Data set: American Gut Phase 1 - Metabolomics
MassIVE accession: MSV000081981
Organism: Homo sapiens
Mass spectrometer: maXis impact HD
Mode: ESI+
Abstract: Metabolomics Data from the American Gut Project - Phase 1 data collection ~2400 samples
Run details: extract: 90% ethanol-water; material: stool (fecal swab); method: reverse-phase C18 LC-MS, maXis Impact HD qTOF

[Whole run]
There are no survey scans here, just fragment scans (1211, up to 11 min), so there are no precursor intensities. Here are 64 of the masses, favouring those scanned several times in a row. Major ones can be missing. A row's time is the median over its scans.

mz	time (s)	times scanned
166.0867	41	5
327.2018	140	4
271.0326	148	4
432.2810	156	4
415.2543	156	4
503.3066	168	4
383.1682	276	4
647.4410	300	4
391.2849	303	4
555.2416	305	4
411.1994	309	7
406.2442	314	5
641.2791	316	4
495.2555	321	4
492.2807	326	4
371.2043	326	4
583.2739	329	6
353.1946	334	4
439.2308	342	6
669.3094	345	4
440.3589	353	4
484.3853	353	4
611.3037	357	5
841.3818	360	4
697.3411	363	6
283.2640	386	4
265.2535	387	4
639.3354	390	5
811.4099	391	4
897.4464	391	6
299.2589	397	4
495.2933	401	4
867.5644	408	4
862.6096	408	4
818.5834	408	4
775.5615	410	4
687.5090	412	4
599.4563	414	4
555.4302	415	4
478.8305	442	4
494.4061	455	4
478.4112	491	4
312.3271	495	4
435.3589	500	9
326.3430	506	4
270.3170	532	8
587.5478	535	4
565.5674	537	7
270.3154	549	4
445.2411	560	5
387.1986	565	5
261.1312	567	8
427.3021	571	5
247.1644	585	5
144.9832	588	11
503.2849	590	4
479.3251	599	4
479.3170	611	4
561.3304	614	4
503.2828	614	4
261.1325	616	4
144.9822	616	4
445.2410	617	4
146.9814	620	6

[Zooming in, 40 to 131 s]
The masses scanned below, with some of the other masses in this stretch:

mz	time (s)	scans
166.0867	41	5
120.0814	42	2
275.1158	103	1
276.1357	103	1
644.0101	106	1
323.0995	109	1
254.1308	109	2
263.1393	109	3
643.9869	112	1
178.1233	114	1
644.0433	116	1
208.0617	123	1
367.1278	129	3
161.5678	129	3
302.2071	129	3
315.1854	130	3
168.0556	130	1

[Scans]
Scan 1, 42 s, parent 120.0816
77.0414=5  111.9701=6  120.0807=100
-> Ion formula C8H10N+; adduct and structure open. A better scan would help confirm this.

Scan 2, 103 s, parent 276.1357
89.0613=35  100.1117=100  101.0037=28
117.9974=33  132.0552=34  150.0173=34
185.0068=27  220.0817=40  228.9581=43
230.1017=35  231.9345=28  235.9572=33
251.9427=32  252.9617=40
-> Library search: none. Formula: undetermined. Fragments with one fitting formula: 132.0552 C7H6N3+, 100.1117 C6H14N+.

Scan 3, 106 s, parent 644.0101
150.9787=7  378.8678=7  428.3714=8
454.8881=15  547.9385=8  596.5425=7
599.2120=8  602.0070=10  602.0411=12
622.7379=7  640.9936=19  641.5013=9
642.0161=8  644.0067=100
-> Reads as inorganic or metal-containing ion. (p = 0.65)

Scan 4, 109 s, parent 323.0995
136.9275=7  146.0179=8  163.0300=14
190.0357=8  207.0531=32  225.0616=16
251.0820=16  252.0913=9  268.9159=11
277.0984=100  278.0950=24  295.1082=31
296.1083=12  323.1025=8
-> Ion formula probably C11H20N2O7P+. A better scan would help confirm this.

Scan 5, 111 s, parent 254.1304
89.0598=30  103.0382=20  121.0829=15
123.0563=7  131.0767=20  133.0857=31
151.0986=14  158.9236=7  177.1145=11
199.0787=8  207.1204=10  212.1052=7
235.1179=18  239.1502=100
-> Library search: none. Formula: undetermined.

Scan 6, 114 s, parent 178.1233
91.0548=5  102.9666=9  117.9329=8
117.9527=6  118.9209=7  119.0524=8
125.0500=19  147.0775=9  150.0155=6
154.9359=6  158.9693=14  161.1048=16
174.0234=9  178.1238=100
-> Ion formula C11H16NO+; adduct and structure open. A better scan would help confirm this.

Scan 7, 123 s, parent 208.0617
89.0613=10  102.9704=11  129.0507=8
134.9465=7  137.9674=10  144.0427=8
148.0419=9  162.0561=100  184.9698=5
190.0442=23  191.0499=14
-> Ion formula C10H10NO4+; adduct and structure open. A better scan would help confirm this.

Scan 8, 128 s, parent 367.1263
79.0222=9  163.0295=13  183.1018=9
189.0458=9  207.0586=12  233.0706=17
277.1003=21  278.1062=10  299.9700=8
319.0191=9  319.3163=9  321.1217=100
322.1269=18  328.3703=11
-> Ion C18H18F3N2O3+, likely [M+H]+ of C18H17F3N2O3; structure open. A better scan would help confirm this. (p = 0.80).
Chance of each structure for C18H17F3N2O3 [M+H]+:
- 25% Ridogrel, O=C(O)CCCCON=C(c1cccnc1)c1cccc(C(F)(F)F)c1
- 75% not listed
Peaks:
- 321.1217 = C17H16F3N2O+ (CH2O2 lost)
- 183.1018 = C10H15O3+ (C8H3F3N2 lost)

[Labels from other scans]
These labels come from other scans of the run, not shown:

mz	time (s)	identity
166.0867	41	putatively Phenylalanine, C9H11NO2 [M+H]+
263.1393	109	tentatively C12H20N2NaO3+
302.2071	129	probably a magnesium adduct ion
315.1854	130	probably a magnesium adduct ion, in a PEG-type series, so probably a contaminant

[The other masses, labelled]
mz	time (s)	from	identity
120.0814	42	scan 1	probably C8H10N+
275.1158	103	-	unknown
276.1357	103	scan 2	unknown
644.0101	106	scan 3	probably an inorganic or metal-containing ion
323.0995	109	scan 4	tentatively C11H20N2O7P+
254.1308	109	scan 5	unknown
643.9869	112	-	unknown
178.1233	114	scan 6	probably C11H16NO+
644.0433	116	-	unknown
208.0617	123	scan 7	probably C10H10NO4+
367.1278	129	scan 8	probably C18H17F3N2O3 [M+H]+
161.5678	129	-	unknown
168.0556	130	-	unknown